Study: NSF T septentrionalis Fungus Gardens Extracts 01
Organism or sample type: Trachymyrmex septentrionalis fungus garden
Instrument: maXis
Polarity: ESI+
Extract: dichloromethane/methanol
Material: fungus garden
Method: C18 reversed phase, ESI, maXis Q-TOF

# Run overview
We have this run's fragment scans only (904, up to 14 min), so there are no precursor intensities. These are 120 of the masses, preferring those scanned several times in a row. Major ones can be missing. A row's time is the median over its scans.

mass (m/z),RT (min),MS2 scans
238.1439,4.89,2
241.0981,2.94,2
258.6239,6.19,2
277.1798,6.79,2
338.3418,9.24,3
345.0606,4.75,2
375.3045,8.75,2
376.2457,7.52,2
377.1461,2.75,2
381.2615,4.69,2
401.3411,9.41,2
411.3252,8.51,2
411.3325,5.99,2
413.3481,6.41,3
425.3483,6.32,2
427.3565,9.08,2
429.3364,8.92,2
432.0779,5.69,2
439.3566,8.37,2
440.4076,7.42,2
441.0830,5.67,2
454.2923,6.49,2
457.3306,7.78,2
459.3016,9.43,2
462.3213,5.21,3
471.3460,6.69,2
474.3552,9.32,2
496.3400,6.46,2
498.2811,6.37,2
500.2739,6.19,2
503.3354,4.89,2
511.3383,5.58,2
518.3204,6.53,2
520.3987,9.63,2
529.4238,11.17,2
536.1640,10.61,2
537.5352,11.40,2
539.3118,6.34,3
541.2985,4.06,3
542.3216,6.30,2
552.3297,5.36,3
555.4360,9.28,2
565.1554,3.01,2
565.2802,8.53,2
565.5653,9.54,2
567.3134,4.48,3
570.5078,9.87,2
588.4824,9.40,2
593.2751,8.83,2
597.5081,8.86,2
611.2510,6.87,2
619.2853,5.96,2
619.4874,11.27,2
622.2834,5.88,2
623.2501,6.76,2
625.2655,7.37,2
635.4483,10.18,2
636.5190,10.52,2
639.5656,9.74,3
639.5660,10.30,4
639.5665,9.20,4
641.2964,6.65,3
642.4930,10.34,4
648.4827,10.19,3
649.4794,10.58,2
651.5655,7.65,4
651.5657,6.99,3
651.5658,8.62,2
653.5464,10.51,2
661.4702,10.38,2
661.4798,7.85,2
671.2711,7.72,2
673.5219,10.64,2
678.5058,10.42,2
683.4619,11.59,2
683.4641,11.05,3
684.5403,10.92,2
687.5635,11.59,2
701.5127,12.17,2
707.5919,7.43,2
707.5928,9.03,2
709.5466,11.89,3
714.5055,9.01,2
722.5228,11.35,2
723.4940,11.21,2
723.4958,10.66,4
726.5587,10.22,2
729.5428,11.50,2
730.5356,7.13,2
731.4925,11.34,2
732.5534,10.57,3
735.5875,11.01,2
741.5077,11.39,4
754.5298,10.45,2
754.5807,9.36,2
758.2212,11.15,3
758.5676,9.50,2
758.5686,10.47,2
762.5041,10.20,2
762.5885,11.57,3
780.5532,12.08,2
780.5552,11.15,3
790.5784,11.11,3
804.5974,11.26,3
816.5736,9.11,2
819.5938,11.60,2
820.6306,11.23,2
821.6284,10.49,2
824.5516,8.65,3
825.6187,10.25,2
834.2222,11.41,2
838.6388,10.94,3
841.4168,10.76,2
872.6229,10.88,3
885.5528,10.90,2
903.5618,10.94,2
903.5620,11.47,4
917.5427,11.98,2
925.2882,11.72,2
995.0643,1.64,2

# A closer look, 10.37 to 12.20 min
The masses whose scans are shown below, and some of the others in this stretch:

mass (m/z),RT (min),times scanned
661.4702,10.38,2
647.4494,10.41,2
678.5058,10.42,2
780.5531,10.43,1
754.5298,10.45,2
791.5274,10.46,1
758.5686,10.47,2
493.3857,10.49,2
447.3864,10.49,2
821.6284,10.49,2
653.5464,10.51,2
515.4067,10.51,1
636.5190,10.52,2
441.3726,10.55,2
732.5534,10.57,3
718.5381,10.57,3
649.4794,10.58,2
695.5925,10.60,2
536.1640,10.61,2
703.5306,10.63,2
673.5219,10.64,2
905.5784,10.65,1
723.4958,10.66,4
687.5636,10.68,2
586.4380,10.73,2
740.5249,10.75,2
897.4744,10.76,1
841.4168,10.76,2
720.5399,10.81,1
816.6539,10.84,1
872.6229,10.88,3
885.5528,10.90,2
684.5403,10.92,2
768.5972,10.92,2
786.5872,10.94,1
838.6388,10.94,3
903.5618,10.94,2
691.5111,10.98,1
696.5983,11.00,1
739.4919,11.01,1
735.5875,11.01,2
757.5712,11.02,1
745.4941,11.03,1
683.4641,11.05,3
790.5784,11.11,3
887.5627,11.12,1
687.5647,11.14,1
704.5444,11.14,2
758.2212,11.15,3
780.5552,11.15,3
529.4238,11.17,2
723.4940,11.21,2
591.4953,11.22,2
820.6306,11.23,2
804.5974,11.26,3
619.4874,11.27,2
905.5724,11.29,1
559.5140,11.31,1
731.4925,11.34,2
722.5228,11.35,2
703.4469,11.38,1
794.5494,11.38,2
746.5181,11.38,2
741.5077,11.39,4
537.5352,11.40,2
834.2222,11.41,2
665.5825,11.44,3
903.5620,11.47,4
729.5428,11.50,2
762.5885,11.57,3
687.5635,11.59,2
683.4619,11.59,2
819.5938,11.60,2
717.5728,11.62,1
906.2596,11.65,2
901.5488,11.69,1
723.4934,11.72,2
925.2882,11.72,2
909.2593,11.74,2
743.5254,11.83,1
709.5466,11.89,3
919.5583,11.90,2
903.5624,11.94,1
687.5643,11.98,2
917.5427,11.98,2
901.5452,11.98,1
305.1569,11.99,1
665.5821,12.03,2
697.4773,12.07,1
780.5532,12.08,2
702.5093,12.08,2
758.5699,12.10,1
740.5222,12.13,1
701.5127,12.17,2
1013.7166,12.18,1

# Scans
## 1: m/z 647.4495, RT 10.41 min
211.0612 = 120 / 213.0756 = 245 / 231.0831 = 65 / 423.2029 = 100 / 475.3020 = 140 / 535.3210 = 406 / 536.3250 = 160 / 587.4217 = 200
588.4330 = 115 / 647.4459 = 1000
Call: Best ion formula, uncertain: C36H64NaO8+. A better scan would help confirm this.

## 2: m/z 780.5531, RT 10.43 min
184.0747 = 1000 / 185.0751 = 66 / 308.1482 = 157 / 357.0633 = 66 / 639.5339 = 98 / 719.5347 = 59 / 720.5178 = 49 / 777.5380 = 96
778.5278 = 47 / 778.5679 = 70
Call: Peaks explained: 719.5347 C43H76O6P+, 308.1482 C16H22NO5+, 184.0747 C12H10NO+. Ion formula C44H79NO8P+; adduct and structure open. Likely class: Glycerophospholipids.

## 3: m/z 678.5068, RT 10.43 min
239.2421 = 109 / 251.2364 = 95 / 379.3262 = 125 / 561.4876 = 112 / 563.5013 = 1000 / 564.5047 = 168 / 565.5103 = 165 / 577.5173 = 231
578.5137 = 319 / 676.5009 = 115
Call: Assigned ions: 578.5137 C36H68NO4+, 251.2364 C17H31O+. Ion formula C36H73NO8P+; adduct and structure open.

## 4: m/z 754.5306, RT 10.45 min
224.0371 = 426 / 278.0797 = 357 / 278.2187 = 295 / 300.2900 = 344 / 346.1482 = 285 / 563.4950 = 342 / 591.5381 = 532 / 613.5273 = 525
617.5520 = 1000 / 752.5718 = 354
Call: Best ion formula, uncertain: C40H78NNaO8P+. A better scan would help confirm this.

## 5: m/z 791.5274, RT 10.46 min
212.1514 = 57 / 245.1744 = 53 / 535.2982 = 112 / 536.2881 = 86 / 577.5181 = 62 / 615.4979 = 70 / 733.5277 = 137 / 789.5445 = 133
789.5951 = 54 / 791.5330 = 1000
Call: Best ion formula, uncertain: C45H75O11+. This ion alone may not settle the call.

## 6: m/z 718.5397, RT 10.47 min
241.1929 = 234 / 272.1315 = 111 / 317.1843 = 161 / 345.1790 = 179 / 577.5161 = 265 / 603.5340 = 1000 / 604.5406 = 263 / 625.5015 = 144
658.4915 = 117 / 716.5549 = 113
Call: Best ion formula, uncertain: C39H77NO8P+. A better scan would help confirm this.

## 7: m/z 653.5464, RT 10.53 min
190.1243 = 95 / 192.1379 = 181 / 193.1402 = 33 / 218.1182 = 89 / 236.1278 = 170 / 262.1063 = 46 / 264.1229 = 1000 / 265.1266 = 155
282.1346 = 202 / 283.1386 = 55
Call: Best ion formula, uncertain: C38H73N2O6+. This ion alone may not settle the call.

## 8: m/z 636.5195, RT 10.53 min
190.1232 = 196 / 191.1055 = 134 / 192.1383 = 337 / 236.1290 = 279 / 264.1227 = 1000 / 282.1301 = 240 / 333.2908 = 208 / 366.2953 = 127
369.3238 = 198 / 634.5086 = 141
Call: Assigned product ions: 264.1227 C14H18NO4+, 192.1383 C12H18NO+. Best ion formula, uncertain: C38H70NO6+.

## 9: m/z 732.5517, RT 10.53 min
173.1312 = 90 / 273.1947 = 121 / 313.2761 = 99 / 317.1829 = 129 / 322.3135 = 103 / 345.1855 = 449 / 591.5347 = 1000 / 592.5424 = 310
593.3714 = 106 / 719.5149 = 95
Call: Fragment formulas: 592.5424 C34H75NO4P+, 591.5347 C38H71O4+. Ion formula C40H79NO8P+; adduct and structure open.

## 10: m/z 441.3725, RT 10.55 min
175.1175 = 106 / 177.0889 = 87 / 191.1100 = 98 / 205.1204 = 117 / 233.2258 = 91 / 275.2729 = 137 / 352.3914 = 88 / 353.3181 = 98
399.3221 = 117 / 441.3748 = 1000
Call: Best ion formula, uncertain: C30H49O2+.

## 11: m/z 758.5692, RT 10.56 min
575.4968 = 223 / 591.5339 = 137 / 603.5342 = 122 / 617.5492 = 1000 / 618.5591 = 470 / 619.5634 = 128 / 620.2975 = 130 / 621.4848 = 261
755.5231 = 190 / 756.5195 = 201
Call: Peaks explained: 618.5591 C36H77NO4P+, 617.5492 C40H73O4+, 603.5342 C39H71O4+, 591.5339 C38H71O4+. Fragments are those of a phosphatidylethanolamine. Mass fits PE 37:2, C42H80NO8P, as [M+H]+.

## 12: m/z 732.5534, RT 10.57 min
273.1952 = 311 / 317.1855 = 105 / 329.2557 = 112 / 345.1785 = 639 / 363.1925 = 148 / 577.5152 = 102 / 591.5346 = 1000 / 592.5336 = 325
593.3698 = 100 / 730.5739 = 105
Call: Assigned product ions: 591.5346 C38H71O4+, 363.1925 C17H32O6P+. Fragments are those of a phosphatidylethanolamine. Mass fits PE 35:1, C40H78NO8P, as [M+H]+. Sum composition; the individual chains are not resolved.

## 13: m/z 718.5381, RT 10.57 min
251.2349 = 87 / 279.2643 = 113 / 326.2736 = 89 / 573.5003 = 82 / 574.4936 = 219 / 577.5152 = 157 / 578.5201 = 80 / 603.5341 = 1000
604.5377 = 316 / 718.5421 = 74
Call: Assigned product ions: 574.4936 C33H69NO4P+, 573.5003 C34H70O4P+. Best ion formula, uncertain: C39H77NO8P+.

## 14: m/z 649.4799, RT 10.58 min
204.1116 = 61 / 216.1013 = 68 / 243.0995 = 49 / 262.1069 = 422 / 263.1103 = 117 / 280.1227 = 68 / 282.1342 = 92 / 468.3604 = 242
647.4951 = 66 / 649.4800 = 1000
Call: Best ion formula, uncertain: C37H70KO6+. This ion alone may not settle the call.

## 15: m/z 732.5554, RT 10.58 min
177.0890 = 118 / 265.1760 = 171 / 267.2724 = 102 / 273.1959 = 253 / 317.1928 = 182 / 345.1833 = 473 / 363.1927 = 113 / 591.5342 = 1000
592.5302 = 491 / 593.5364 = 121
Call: Assigned product ions: 592.5302 C37H70NO4+, 591.5342 C38H71O4+, 363.1927 C17H32O6P+. Lipid: PE 35:1 (C40H78NO8P, [M+H]+).

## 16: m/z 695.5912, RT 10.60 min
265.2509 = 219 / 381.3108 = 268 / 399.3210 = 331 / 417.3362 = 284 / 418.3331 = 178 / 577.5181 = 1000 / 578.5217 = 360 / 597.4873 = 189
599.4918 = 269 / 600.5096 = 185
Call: Best ion formula, uncertain: C41H79N2O6+. This ion alone may not settle the call.

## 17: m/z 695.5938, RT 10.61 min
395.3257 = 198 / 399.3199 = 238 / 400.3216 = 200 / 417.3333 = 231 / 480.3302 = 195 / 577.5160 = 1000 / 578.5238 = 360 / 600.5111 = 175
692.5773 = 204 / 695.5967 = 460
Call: Best ion formula, uncertain: C46H79O4+. A better scan would help confirm this.

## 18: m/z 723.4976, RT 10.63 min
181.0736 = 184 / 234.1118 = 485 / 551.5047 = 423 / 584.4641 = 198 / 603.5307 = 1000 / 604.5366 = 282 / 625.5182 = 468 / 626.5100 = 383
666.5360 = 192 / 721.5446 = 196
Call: Best ion formula, uncertain: C41H72O8P+. This ion alone may not settle the call.

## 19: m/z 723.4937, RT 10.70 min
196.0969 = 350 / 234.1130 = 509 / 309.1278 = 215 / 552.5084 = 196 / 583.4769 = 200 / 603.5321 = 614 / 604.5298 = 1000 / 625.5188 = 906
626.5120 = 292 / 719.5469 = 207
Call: Assigned product ions: 625.5188 C39H70NaO4+, 603.5321 C37H72NaO4+. Best ion formula, uncertain: C39H73NaO8P+.

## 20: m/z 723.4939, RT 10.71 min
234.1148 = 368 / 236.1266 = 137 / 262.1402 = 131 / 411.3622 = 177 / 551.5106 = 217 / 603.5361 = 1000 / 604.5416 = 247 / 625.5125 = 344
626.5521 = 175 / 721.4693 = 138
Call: Best ion formula, uncertain: C39H73NaO8P+.

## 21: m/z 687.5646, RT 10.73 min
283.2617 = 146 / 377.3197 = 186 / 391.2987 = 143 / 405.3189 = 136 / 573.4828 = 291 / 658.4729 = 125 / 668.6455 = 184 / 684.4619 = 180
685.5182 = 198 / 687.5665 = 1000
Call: Best ion formula, uncertain: C40H76N2NaO5+. This ion alone may not settle the call.

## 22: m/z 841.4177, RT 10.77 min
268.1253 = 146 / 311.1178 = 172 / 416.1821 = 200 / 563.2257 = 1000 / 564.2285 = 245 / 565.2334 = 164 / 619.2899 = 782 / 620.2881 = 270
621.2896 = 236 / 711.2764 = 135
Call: Tentatively CC(C)(C)c1cc(CCC(=O)OCC(COC(=O)CCc2ccc(O)cc2)(COC(=O)CCc2ccc(O)cc2)COC(=O)CCc2ccc(O)cc2)cc(C(C)(C)C)c1O (C49H60O12, [M+H]+). A better scan would help confirm this.
Ranked candidates for C49H60O12 [M+H]+:
- CC(C)(C)c1cc(CCC(=O)OCC(COC(=O)CCc2ccc(O)cc2)(COC(=O)CCc2ccc(O)cc2)COC(=O)CCc2ccc(O)cc2)cc(C(C)(C)C)c1O 0.57
- other 0.43

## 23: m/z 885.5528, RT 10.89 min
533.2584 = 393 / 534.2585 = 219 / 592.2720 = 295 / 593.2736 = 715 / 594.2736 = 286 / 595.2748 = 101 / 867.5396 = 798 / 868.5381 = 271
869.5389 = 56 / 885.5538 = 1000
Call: Best ion formula, uncertain: C55H73N4O6+. A better scan would help confirm this.
Ranked candidates for C55H72N4O6 [M+H]+:
- Pheophytin-b, C=Cc1c(C)c2cc3nc(c4c5[nH]c(cc6nc(cc1[nH]2)C(C=O)=C6CC)c(C)c5C(=O)C4C(=O)OC)C(CCC(=O)OCC=C(C)CCCC(C)CCCC(C)CCCC(C)C)C3C 0.11
- C=CC1=C(C)c2cc3[nH]c(c4c5nc(cc6[nH]c(cc1n2)c(C=O)c6CC)C(C)=C5C(=O)C4C(=O)OC)C(CCC(=O)OCC=C(C)CCCC(C)CCCC(C)CCCC(C)C)C3C 0.04
- C=Cc1c(C=O)c2cc3nc(c4c5[nH]c(cc6nc(cc1[nH]2)C(C)=C6CC)c(C)c5C(=O)C4C(=O)OC)C(CCC(=O)OCC=C(C)CCCC(C)CCCC(C)CCCC(C)C)C3C 0.04
- C=Cc1c(C=O)c2cc3nc(c4c5[nH]c(cc6nc(cc1[nH]2)C(C)=C6CC)c(C)c5C(O)=C4C(=O)OC)C(CCC(=O)OCC=C(C)CCCC(C)CCCC(C)CCCC(C)C)C3C 0.03
- CCC1=C(C)c2cc3[nH]c(cc4nc(c5c6[nH]c(cc1n2)c(C)c6C(=O)C=5C(=O)OC)C(CCC(=O)OCC=C(C)CCCC(C)CCCC(C)CCCC(C)C)=C4C)c(C)c3=C(C)O 0.03
- other 0.75

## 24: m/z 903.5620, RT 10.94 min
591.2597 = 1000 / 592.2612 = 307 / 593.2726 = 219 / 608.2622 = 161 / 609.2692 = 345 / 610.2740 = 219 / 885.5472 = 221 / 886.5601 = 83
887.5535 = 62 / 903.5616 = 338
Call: Peaks explained: 609.2692 C35H37N4O6+, 608.2622 C37H38NO7+, 593.2726 C35H37N4O5+, 591.2597 C35H35N4O5+. C55H75N4O7+; most likely C55H74N4O7 as [M+H]+. No structure assigned.

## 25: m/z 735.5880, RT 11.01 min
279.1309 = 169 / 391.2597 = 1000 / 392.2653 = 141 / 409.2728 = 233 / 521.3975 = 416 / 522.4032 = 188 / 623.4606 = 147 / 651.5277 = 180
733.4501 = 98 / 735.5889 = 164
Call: Assigned product ions: 651.5277 C38H71N2O6+, 623.4606 C35H63N2O7+, 391.2597 C22H35N2O4+. Best ion formula, uncertain: C43H79N2O7+.

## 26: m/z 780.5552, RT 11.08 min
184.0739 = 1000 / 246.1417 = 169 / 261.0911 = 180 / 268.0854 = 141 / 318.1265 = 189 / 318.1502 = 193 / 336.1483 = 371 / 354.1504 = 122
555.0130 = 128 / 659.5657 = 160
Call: Level 3: PC 36:5 | C44H78NO8P | [M+H]+.

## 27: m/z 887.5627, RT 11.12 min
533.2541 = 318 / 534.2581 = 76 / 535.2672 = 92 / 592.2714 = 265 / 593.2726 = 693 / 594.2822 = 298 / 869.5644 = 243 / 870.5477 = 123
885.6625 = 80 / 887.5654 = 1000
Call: Assigned product ions: 593.2726 C35H37N4O5+, 533.2541 C33H33N4O3+. C55H75N4O6+; most likely C55H74N4O6 as [M+H]+. No structure assigned. Likely class: Tetrapyrroles and derivatives.

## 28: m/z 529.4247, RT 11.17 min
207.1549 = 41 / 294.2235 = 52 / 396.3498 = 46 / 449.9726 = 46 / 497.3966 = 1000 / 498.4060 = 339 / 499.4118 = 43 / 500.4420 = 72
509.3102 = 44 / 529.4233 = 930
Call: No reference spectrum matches. Candidate ion formulas, none certain: C34H57O4+, score 0.34.

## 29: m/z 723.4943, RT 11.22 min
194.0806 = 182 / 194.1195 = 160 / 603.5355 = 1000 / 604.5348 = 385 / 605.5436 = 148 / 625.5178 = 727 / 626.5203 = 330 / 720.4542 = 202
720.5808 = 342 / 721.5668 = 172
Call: Best ion formula, uncertain: C39H73NaO8P+.

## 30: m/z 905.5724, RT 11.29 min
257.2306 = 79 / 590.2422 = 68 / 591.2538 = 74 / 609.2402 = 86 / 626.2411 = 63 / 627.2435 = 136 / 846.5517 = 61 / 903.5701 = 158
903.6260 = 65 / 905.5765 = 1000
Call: Best ion formula, uncertain: C55H77N4O7+. This ion alone may not settle the call.

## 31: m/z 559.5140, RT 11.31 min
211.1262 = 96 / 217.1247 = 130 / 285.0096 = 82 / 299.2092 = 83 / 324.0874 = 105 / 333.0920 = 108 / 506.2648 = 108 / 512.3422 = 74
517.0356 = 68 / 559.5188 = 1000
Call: Best ion formula, uncertain: C34H68N2NaO2+. This ion alone may not settle the call.

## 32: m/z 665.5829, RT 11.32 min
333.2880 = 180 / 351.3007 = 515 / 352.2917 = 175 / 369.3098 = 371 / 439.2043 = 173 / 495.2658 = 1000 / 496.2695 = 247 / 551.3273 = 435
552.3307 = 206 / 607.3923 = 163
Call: Best ion formula, uncertain: C40H77N2O5+. A better scan would help confirm this. Much of the strong signal is not assigned to this ion.

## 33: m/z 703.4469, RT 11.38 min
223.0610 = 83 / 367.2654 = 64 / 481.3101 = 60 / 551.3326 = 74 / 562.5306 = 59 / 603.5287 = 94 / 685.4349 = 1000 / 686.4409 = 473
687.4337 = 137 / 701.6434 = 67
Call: Best ion formula, uncertain: C33H60N8NaO7+. Likely class: Carboxylic acids and derivatives.

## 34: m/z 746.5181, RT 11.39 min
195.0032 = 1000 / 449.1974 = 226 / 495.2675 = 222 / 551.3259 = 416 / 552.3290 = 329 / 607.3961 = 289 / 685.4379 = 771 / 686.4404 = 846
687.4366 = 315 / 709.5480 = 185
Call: Best ion formula, uncertain: C43H72NO9+.

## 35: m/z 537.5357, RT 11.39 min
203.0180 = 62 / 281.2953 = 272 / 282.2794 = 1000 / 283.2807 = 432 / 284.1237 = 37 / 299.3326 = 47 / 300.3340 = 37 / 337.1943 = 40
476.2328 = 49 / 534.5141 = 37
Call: [M+H]+ of C34H68N2O2; a weak lead is N-[2-(hexadecanoylamino)ethyl]hexadecanamide, CCCCCCCCCCCCCCCC(=O)NCCNC(=O)CCCCCCCCCCCCCCC or something close to it. A better scan would help confirm this.

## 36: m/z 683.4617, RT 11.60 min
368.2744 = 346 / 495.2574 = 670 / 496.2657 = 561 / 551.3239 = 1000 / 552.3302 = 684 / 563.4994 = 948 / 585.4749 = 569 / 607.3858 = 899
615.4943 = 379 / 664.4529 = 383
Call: Best ion formula, uncertain: C36H69NaO8P+. This ion alone may not settle the call. Much of the strong signal is not assigned to this ion.

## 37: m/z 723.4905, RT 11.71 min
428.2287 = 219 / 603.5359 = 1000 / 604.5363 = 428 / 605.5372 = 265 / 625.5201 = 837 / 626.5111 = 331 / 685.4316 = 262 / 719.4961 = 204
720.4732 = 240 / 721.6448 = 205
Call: Best ion formula, uncertain: C39H73NaO8P+. A better scan would help confirm this.

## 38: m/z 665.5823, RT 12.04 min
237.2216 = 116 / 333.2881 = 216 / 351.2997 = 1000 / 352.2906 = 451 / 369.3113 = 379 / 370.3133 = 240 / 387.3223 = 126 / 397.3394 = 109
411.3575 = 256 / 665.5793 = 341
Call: Fragment formulas: 411.3575 C24H47N2O3+, 369.3113 C21H41N2O3+, 351.2997 C21H39N2O2+. C40H77N2O5+; most likely C40H76N2O5 as [M+H]+. No structure assigned.
Ranked candidates for C40H76N2O5 [M+H]+:
- CCCCCCCCCCCCCC(CC(=O)NC(CCCN)C(=O)O)OC(=O)CCCCCCCCCC1CC1CCCCCC 0.21
- CCCCCCCCCC=CCCCCCCCC(=O)OC(CCCCCCCC)CCCCCCC(=O)NC(CCCN)C(=O)O 0.18
- other 0.61

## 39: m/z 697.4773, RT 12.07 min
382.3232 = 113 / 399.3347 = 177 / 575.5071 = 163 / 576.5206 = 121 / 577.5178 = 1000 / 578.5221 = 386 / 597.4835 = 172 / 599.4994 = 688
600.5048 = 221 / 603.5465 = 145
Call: Assigned product ions: 599.4994 C37H68NaO4+, 577.5178 C35H70NaO4+. C37H71NaO8P+; most likely C37H71O8P as [M+Na]+. No structure assigned.

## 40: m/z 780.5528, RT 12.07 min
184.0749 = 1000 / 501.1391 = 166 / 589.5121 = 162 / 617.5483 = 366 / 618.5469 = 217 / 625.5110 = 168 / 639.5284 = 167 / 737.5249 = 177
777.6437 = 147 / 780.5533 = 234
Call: Ion formula C42H80NNaO8P+; adduct and structure open. Likely class: Glycerophospholipids. This ion alone may not settle the call.

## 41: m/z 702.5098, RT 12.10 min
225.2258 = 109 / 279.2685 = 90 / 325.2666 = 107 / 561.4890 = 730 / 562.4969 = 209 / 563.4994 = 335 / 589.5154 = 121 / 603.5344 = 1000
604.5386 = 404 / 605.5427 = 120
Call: Assigned product ions: 562.4969 C32H69NO4P+, 561.4890 C36H65O4+, 279.2685 C19H35O+. phosphatidylethanolamine; PE 33:2; C38H72NO8P; [M+H]+.

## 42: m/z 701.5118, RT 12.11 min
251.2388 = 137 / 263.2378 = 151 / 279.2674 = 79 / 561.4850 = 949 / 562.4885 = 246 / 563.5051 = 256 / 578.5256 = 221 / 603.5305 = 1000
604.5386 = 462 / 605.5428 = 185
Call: Fragments: 563.5051 C36H67O4+, 561.4850 C36H65O4+, 279.2674 C19H35O+, 263.2378 C18H31O+. Best ion formula, uncertain: C39H74O8P+.

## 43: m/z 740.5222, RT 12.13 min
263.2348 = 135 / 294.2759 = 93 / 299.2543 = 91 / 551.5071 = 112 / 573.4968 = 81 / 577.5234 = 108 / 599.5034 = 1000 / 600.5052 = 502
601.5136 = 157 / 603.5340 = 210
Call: [M+H]+ of PE 36:4, C41H74NO8P (rule-based lipid annotation).

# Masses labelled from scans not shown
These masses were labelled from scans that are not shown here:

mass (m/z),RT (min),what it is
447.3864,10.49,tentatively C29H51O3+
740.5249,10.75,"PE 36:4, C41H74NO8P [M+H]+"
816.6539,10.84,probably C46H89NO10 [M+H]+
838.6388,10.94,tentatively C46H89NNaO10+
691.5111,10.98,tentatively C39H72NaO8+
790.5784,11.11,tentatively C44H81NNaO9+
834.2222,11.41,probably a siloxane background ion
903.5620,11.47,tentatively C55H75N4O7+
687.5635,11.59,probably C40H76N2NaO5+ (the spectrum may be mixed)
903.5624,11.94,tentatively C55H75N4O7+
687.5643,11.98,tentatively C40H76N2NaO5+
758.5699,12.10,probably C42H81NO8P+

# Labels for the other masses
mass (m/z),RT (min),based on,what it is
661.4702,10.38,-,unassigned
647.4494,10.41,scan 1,tentatively C36H64NaO8+
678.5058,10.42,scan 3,C36H73NO8P+
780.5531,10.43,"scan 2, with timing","C44H79NO8P+, though it may just be [M+Na]+ of the molecule that gives 758.5686 (PE 37:2)"
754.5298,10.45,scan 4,tentatively C40H78NNaO8P+
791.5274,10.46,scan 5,tentatively C45H75O11+
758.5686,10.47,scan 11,"PE 37:2, C42H80NO8P [M+H]+"
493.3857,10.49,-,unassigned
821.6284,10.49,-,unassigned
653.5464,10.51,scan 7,tentatively C38H73N2O6+
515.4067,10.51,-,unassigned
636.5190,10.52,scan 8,tentatively C38H70NO6+
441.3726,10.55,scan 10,tentatively C30H49O2+
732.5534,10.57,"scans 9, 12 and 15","PE 35:1, C40H78NO8P [M+H]+"
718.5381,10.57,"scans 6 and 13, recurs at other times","tentatively C39H77NO8P+ (perhaps background, or a peak's tail)"
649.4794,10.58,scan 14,tentatively C37H70KO6+
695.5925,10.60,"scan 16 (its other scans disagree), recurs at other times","tentatively C41H79N2O6+ (perhaps background, or a peak's tail)"
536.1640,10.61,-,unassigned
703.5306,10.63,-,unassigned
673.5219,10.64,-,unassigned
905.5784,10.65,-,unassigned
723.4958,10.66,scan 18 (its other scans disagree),tentatively C41H72O8P+
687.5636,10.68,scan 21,tentatively C40H76N2NaO5+
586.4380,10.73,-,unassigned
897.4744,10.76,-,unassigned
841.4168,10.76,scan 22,"tentatively CC(C)(C)c1cc(CCC(=O)OCC(COC(=O)CCc2ccc(O)cc2)(COC(=O)CCc2ccc(O)cc2)COC(=O)CCc2ccc(O)cc2)cc(C(C)(C)C)c1O, C49H60O12 [M+H]+, usually a lab contaminant"
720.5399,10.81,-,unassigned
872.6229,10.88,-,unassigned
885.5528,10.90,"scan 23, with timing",probably [M+H-H2O]+ of the molecule that gives 903.5618 (C55H74N4O7)
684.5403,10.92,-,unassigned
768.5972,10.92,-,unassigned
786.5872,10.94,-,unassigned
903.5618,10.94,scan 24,probably C55H74N4O7 [M+H]+
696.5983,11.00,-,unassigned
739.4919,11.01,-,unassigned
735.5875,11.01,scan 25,tentatively C43H79N2O7+
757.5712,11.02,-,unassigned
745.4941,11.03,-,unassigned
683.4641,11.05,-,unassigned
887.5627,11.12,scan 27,probably C55H74N4O6 [M+H]+
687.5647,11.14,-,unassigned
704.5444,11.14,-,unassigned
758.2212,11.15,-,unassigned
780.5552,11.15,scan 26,"PC 36:5, C44H78NO8P [M+H]+"
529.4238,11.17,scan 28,unassigned
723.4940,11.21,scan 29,tentatively C39H73NaO8P+
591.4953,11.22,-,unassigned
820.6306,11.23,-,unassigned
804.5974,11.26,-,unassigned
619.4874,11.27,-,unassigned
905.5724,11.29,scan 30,tentatively C55H77N4O7+
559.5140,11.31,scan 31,tentatively C34H68N2NaO2+
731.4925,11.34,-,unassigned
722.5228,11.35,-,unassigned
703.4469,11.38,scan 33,tentatively C33H60N8NaO7+
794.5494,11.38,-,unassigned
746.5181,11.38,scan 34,tentatively C43H72NO9+
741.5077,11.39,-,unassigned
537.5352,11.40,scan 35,"tentatively N-[2-(hexadecanoylamino)ethyl]hexadecanamide or an isomer, C34H68N2O2 [M+H]+, usually a lab contaminant"
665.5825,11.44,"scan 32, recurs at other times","tentatively C40H77N2O5+ (the spectrum may be mixed) (perhaps background, or a peak's tail)"
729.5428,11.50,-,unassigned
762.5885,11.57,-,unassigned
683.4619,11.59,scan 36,tentatively C36H69NaO8P+ (the spectrum may be mixed)
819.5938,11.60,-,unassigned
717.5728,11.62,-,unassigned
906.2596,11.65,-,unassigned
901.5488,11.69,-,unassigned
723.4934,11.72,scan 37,tentatively C39H73NaO8P+
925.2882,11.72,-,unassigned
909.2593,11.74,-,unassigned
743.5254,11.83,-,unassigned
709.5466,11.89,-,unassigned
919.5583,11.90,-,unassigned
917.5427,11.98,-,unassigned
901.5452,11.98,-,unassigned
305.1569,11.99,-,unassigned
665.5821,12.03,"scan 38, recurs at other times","probably C40H76N2O5 [M+H]+ (perhaps background, or a peak's tail)"
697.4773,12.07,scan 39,probably C37H71O8P [M+Na]+
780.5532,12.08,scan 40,probably C42H80NNaO8P+
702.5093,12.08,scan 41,"PE 33:2, C38H72NO8P [M+H]+"
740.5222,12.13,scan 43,"PE 36:4, C41H74NO8P [M+H]+"
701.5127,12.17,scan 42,tentatively C39H74O8P+
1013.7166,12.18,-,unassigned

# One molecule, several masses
- At 10.94 min, 2 masses probably come from one molecule, C55H74N4O7: 903.5618 [M+H]+ and 885.5528 [M+H-H2O]+.